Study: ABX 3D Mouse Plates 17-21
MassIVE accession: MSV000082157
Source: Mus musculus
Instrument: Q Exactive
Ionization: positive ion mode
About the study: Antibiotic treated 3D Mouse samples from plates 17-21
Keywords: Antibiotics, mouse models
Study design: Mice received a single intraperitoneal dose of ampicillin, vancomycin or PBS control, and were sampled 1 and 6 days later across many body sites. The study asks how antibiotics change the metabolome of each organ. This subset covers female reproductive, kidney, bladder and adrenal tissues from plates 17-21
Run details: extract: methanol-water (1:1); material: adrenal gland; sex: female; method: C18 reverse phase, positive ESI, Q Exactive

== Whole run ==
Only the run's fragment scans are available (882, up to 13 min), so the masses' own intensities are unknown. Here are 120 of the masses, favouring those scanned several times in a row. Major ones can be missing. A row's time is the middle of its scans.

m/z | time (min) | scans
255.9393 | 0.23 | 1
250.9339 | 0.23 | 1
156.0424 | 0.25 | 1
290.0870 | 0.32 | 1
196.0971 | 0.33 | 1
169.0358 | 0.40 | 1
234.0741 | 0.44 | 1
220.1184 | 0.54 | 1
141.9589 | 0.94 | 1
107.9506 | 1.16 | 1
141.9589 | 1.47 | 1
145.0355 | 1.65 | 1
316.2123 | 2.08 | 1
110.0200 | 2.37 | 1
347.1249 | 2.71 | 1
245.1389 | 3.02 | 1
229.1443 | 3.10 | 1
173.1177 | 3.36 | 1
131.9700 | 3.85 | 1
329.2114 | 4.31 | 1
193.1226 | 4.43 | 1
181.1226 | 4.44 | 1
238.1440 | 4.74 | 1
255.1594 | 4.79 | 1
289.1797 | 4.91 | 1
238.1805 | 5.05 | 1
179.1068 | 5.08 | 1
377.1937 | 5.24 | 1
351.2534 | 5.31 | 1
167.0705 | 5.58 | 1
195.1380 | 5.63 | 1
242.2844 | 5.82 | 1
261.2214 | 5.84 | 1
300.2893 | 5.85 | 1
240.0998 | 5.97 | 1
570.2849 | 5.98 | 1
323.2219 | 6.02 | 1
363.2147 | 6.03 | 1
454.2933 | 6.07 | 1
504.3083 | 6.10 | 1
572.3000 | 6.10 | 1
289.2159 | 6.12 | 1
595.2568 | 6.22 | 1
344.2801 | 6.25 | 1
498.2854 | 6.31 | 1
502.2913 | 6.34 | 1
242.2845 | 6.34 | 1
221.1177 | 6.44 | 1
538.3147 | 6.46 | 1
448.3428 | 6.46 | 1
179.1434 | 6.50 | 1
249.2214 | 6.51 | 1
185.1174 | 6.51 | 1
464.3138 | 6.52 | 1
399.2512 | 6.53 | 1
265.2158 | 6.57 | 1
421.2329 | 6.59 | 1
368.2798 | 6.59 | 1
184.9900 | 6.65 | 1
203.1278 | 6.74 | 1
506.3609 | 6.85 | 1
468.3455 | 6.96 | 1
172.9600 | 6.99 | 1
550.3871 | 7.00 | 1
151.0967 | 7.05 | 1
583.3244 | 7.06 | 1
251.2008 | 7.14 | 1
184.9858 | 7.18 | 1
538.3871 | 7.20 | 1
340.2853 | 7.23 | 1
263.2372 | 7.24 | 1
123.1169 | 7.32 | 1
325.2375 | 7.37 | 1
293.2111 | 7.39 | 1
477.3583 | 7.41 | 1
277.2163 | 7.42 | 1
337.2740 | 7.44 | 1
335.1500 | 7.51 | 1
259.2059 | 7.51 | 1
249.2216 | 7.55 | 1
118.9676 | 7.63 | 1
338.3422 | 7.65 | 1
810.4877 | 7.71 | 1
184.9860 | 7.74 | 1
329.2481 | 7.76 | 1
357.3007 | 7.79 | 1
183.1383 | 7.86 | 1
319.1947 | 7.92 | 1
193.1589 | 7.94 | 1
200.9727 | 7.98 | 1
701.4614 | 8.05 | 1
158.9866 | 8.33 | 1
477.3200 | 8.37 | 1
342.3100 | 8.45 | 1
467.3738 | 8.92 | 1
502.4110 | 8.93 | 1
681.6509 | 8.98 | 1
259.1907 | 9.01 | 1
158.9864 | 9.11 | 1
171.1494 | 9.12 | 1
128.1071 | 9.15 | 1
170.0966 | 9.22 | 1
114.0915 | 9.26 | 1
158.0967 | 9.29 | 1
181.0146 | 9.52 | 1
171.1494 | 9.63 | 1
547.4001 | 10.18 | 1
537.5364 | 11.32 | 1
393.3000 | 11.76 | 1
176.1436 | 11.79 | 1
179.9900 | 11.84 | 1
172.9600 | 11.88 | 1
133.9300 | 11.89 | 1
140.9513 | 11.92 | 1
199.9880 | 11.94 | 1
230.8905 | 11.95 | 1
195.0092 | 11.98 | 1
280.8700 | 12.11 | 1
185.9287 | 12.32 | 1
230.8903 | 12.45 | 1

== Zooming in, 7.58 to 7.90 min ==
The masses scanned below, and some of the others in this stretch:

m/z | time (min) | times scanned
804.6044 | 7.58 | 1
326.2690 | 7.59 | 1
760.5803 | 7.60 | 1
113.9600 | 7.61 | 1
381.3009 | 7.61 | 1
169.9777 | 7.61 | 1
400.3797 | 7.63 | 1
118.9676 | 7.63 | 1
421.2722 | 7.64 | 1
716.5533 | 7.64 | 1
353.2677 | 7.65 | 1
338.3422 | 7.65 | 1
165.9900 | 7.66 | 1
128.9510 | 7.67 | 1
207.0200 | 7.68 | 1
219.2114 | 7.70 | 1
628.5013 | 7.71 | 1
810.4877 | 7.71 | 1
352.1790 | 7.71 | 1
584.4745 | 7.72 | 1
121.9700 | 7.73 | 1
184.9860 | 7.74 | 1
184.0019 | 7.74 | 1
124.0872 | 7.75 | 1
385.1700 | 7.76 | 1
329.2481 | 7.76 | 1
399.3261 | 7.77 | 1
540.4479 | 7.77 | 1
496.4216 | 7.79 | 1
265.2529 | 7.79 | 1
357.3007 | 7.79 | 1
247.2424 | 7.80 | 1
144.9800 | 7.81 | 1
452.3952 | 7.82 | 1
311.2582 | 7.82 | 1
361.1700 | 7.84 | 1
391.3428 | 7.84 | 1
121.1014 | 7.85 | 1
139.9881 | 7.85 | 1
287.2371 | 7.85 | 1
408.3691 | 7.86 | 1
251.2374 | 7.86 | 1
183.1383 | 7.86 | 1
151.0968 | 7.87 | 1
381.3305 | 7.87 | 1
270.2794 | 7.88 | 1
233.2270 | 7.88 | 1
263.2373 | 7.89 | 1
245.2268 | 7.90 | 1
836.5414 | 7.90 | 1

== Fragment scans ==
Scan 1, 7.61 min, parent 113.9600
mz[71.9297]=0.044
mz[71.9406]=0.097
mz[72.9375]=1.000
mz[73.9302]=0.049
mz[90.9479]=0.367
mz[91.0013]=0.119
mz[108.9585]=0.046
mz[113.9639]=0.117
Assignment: Reads as inorganic or metal-containing ion.

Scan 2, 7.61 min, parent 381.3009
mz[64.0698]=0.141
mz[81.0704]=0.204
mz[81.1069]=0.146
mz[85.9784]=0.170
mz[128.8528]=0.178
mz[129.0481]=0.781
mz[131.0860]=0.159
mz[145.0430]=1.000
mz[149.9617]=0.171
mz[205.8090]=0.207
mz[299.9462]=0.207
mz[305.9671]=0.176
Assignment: The ion is C23H41O4+. This scan alone may not settle the call.

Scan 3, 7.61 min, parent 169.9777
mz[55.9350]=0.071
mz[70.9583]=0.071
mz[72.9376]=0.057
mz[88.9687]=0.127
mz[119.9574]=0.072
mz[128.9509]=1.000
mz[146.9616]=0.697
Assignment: Reads as inorganic or metal-containing ion.

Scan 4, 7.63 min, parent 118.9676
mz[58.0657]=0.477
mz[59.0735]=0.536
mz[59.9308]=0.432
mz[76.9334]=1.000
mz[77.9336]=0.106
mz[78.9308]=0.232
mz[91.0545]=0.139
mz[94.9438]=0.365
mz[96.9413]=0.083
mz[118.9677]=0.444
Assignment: Reads as inorganic or metal-containing ion.

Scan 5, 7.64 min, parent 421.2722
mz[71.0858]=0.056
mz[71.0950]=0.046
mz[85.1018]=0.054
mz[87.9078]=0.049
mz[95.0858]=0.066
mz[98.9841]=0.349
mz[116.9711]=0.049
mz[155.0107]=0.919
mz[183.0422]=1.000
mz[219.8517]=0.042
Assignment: Best ion formula, uncertain: C21H42O6P+.

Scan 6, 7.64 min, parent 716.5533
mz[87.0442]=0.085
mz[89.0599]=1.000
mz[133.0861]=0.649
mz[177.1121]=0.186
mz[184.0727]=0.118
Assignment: Peaks explained: 133.0861 C6H13O3+, 89.0599 C4H9O2+. Likely formula C36H74O12 ([M+NH4]+, ion C36H78NO12+). Likely class: Organooxygen compounds.
Structure candidates for C36H74O12 [M+NH4]+, most likely first:
  CCCCCCCCCCCCCCOCCOCCOCCOCCOCCOCCOCCOCCOCCOCCOCCO (0.46)
  other (0.54)

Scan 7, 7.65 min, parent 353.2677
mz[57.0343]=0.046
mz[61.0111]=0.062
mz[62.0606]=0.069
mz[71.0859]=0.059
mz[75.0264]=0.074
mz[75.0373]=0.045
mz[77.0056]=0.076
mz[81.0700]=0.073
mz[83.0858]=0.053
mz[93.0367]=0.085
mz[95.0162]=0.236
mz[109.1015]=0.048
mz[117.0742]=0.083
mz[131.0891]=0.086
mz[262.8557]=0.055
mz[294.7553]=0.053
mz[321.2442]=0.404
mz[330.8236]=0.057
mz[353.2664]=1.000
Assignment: Low-mass fragments fit 109.1015 C8H13+, 83.0858 C6H11+, 81.0700 C6H9+, 71.0859 C5H11+, 62.0606 C2H8NO+. No confident formula. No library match.

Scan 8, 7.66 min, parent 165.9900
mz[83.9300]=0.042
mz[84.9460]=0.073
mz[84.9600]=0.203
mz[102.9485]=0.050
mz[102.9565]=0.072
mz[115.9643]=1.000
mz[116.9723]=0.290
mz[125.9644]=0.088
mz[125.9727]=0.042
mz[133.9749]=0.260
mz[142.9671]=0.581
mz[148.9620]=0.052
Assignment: Reads as inorganic or metal-containing ion.

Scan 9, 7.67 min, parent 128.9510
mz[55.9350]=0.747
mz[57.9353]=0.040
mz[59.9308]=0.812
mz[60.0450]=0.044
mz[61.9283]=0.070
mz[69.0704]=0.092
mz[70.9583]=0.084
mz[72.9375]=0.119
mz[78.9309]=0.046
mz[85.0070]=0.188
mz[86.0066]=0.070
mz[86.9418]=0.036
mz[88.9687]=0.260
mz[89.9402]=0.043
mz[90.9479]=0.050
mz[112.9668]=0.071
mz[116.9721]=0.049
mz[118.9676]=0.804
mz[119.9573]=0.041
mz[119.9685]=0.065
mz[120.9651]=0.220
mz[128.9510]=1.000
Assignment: Reads as inorganic or metal-containing ion.

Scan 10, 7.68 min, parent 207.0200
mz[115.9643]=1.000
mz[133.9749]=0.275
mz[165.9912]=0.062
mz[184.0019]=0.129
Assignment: Reads as inorganic or metal-containing ion. This scan alone may not settle the call.

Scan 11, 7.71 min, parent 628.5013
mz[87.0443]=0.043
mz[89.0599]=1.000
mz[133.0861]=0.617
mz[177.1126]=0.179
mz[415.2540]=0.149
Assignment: [M+NH4]+ of C32H66O10; a weak lead is CCCCCCCCCCCCCCOCCOCCOCCOCCOCCOCCOCCOCCOCCO or something close to it. Likely class: Organooxygen compounds.

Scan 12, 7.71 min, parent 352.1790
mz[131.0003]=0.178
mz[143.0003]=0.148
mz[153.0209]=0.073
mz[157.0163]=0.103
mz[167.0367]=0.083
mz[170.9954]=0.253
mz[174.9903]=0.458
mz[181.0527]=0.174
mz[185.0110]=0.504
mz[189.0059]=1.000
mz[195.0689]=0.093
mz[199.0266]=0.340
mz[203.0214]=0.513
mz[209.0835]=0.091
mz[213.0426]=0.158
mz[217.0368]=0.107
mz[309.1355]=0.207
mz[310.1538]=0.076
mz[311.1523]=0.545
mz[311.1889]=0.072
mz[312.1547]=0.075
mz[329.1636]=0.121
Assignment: Reads as metal adduct ion.

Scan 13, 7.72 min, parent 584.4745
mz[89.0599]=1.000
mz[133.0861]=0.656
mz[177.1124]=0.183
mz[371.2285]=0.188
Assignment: Peaks explained: 371.2285 C16H35O9+, 177.1124 C8H17O4+, 133.0861 C6H13O3+, 89.0599 C4H9O2+. [M+NH4]+ of C30H62O9; a weak lead is CCCCCCCCCCCCCCOCCOCCOCCOCCOCCOCCOCCOCCO or something close to it. Likely class: Organooxygen compounds.

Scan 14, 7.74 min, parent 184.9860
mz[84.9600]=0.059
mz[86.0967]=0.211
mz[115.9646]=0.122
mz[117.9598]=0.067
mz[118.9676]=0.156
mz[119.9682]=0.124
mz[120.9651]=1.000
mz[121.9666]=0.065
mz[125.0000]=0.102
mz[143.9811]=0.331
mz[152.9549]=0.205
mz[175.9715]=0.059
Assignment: Reads as inorganic or metal-containing ion.

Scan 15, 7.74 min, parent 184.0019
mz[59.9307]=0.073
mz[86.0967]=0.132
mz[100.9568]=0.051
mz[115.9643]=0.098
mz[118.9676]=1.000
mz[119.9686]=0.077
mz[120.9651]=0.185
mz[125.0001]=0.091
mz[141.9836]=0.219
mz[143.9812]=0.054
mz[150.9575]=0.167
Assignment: Reads as inorganic or metal-containing ion.

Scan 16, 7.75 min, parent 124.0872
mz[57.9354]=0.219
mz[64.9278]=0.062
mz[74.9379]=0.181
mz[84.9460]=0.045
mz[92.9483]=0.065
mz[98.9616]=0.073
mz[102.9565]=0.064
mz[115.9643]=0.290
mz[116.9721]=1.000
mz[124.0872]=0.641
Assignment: Reads as inorganic or metal-containing ion.

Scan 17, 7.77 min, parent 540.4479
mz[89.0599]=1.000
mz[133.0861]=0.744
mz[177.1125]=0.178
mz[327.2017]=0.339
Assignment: [M+NH4]+ of C28H58O8; a weak lead is CCCCCCCCCCCCCCOCCOCCOCCOCCOCCOCCOCCO or something close to it. Likely class: Organooxygen compounds.

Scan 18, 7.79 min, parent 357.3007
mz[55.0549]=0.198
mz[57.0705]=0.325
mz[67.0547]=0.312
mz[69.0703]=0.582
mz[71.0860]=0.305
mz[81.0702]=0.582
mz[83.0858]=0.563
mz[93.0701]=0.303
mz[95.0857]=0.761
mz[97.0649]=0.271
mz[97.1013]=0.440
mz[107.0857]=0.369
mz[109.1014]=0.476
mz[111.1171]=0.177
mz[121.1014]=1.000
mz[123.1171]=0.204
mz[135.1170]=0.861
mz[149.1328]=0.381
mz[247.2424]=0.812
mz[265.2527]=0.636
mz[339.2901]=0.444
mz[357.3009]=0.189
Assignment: Mass differences fit H2O to 339.2901. Fragments: 247.2424 C18H31+, 135.1170 C10H15+, 121.1014 C9H13+, 95.0857 C7H11+. A weak lead: MG 18:1, C21H40O4, [M+H]+.

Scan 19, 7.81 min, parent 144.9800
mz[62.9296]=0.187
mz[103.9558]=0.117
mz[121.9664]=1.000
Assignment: Reads as inorganic or metal-containing ion. This scan alone may not settle the call.

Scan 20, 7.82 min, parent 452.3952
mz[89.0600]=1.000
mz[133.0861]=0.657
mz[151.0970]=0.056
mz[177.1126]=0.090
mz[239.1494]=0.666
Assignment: Peaks explained: 239.1494 C10H23O6+, 151.0970 C6H15O4+. Likely CCCCCCCCCCCCCCOCCOCCOCCOCCOCCO or a close isomer (C24H50O6, [M+NH4]+). Likely class: Organooxygen compounds.

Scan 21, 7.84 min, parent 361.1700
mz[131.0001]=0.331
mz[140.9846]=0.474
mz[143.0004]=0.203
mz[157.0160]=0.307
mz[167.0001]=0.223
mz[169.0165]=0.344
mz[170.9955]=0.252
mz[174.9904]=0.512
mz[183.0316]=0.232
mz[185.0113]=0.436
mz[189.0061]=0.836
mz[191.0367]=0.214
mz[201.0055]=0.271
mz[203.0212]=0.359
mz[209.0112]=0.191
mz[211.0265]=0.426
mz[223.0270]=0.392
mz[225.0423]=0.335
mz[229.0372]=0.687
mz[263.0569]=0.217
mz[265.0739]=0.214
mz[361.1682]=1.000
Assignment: Probably not a sample metabolite as such: nickel adduct ion, NiC17H35O2S+.

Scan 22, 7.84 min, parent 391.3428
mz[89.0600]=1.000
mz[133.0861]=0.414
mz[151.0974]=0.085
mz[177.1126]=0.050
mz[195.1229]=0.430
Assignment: Likely 2-[2-[2-(2-tetradecoxyethoxy)ethoxy]ethoxy]ethanol, CCCCCCCCCCCCCCOCCOCCOCCOCCO or a close isomer (C22H46O5, [M+H]+). Likely class: Organooxygen compounds.

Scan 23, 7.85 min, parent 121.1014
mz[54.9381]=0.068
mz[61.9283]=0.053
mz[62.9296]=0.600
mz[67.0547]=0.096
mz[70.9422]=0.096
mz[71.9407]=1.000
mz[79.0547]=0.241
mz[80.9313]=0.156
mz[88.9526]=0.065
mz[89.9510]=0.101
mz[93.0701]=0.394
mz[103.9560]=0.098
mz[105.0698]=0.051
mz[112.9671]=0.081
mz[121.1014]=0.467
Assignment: Mass differences fit C2H4 to 93.0701, C3H6 to 79.0547. Assigned product ions: 105.0698 C8H9+, 93.0701 C7H9+, 79.0547 C6H7+, 67.0547 C5H7+. The ion is C9H13+. Possibly formed in the source. Some main peaks are unassigned, so the spectrum may be mixed.

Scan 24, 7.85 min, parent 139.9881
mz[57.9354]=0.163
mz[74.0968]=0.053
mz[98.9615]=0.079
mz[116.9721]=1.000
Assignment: Reads as inorganic or metal-containing ion. This scan alone may not settle the call.

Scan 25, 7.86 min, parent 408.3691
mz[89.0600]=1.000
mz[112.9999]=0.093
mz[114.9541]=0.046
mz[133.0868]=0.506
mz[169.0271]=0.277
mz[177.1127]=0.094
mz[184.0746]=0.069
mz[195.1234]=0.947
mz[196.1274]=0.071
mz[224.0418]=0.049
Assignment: Appears at about the same time as scan 22, and together they fit one molecule, C22H46O5, as [M+H]+ there and [M+NH4]+ here. [M+NH4]+ of C22H46O5; a weak lead is 2-[2-[2-(2-tetradecoxyethoxy)ethoxy]ethoxy]ethanol, CCCCCCCCCCCCCCOCCOCCOCCOCCO or something close to it. Likely class: Organooxygen compounds.

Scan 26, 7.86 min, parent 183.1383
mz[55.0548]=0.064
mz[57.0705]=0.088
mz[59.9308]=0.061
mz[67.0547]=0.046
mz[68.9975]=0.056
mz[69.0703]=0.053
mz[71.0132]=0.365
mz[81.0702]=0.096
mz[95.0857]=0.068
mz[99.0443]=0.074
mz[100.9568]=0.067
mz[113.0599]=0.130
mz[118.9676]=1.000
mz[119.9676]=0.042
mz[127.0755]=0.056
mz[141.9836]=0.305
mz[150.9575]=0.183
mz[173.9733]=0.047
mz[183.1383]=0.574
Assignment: Best ion formula, uncertain: C11H19O2+. Some main peaks are unassigned, so the spectrum may be mixed.

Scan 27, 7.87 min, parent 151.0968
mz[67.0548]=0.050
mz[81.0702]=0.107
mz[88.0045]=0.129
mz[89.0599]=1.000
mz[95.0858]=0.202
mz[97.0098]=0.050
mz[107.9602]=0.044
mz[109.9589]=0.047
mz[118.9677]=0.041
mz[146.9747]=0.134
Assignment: Likely Triethylene glycol, OCCOCCOCCO (C6H14O4, [M+H]+). Likely class: Organooxygen compounds.
Structure candidates for C6H14O4 [M+H]+, most likely first:
  Triethylene glycol, OCCOCCOCCO (0.81)
  other (0.19)

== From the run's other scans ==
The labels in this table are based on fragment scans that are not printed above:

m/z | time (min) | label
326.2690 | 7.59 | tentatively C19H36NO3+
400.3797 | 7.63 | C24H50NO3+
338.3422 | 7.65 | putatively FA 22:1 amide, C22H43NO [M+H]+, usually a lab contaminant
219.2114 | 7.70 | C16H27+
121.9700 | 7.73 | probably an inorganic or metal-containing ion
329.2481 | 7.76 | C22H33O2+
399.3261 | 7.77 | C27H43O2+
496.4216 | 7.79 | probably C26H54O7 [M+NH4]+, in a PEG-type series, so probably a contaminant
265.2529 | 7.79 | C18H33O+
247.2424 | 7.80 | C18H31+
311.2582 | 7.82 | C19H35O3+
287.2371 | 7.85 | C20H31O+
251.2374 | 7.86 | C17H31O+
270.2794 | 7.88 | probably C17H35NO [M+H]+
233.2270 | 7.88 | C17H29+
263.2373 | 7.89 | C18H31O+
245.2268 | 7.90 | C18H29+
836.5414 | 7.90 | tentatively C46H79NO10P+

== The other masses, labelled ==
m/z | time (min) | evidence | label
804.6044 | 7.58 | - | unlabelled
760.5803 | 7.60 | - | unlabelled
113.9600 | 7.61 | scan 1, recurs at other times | probably an inorganic or metal-containing ion (perhaps background, or a peak's tail)
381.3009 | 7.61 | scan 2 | probably C23H41O4+
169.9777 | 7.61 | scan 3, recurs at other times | probably an inorganic or metal-containing ion (perhaps background, or a peak's tail)
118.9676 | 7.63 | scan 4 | probably an inorganic or metal-containing ion
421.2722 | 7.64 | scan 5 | tentatively C21H42O6P+
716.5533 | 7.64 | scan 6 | probably C36H74O12 [M+NH4]+
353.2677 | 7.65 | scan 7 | unlabelled
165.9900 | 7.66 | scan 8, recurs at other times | probably an inorganic or metal-containing ion (perhaps background, or a peak's tail)
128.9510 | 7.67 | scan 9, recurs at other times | probably an inorganic or metal-containing ion (perhaps background, or a peak's tail)
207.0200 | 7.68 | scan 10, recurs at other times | probably an inorganic or metal-containing ion (perhaps background, or a peak's tail)
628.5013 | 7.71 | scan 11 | tentatively CCCCCCCCCCCCCCOCCOCCOCCOCCOCCOCCOCCOCCOCCO or an isomer, C32H66O10 [M+NH4]+, usually a lab contaminant
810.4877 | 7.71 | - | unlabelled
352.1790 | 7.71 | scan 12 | probably a metal adduct ion
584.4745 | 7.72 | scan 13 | tentatively CCCCCCCCCCCCCCOCCOCCOCCOCCOCCOCCOCCOCCO or an isomer, C30H62O9 [M+NH4]+, usually a lab contaminant
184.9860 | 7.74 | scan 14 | probably an inorganic or metal-containing ion
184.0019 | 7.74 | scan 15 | probably an inorganic or metal-containing ion
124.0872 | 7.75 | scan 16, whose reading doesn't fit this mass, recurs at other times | unlabelled (perhaps background, or a peak's tail)
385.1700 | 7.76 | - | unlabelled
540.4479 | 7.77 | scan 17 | tentatively CCCCCCCCCCCCCCOCCOCCOCCOCCOCCOCCOCCO or an isomer, C28H58O8 [M+NH4]+, usually a lab contaminant
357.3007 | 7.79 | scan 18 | tentatively MG 18:1, C21H40O4 [M+H]+
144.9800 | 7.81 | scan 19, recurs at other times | probably an inorganic or metal-containing ion (perhaps background, or a peak's tail)
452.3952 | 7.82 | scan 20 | likely CCCCCCCCCCCCCCOCCOCCOCCOCCOCCO or an isomer, C24H50O6 [M+NH4]+, usually a lab contaminant
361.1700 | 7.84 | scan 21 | probably a nickel adduct ion
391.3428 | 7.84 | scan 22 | likely 2-[2-[2-(2-tetradecoxyethoxy)ethoxy]ethoxy]ethanol or an isomer, C22H46O5 [M+H]+, usually a lab contaminant
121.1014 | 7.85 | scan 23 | probably C9H13+ (the spectrum may be mixed)
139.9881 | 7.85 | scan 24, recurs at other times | probably an inorganic or metal-containing ion (perhaps background, or a peak's tail)
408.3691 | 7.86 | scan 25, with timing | probably [M+NH4]+ of the molecule that gives 391.3428 (C22H46O5), usually a lab contaminant
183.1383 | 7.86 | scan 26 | tentatively C11H19O2+ (the spectrum may be mixed)
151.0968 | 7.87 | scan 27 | likely Triethylene glycol, C6H14O4 [M+H]+, usually a lab contaminant
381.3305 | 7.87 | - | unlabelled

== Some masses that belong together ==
- At 7.84 min, 2 masses probably come from one molecule, likely 2-[2-[2-(2-tetradecoxyethoxy)ethoxy]ethoxy]ethanol or an isomer (C22H46O5), usually a lab contaminant: 391.3428 [M+H]+ and 408.3691 [M+NH4]+.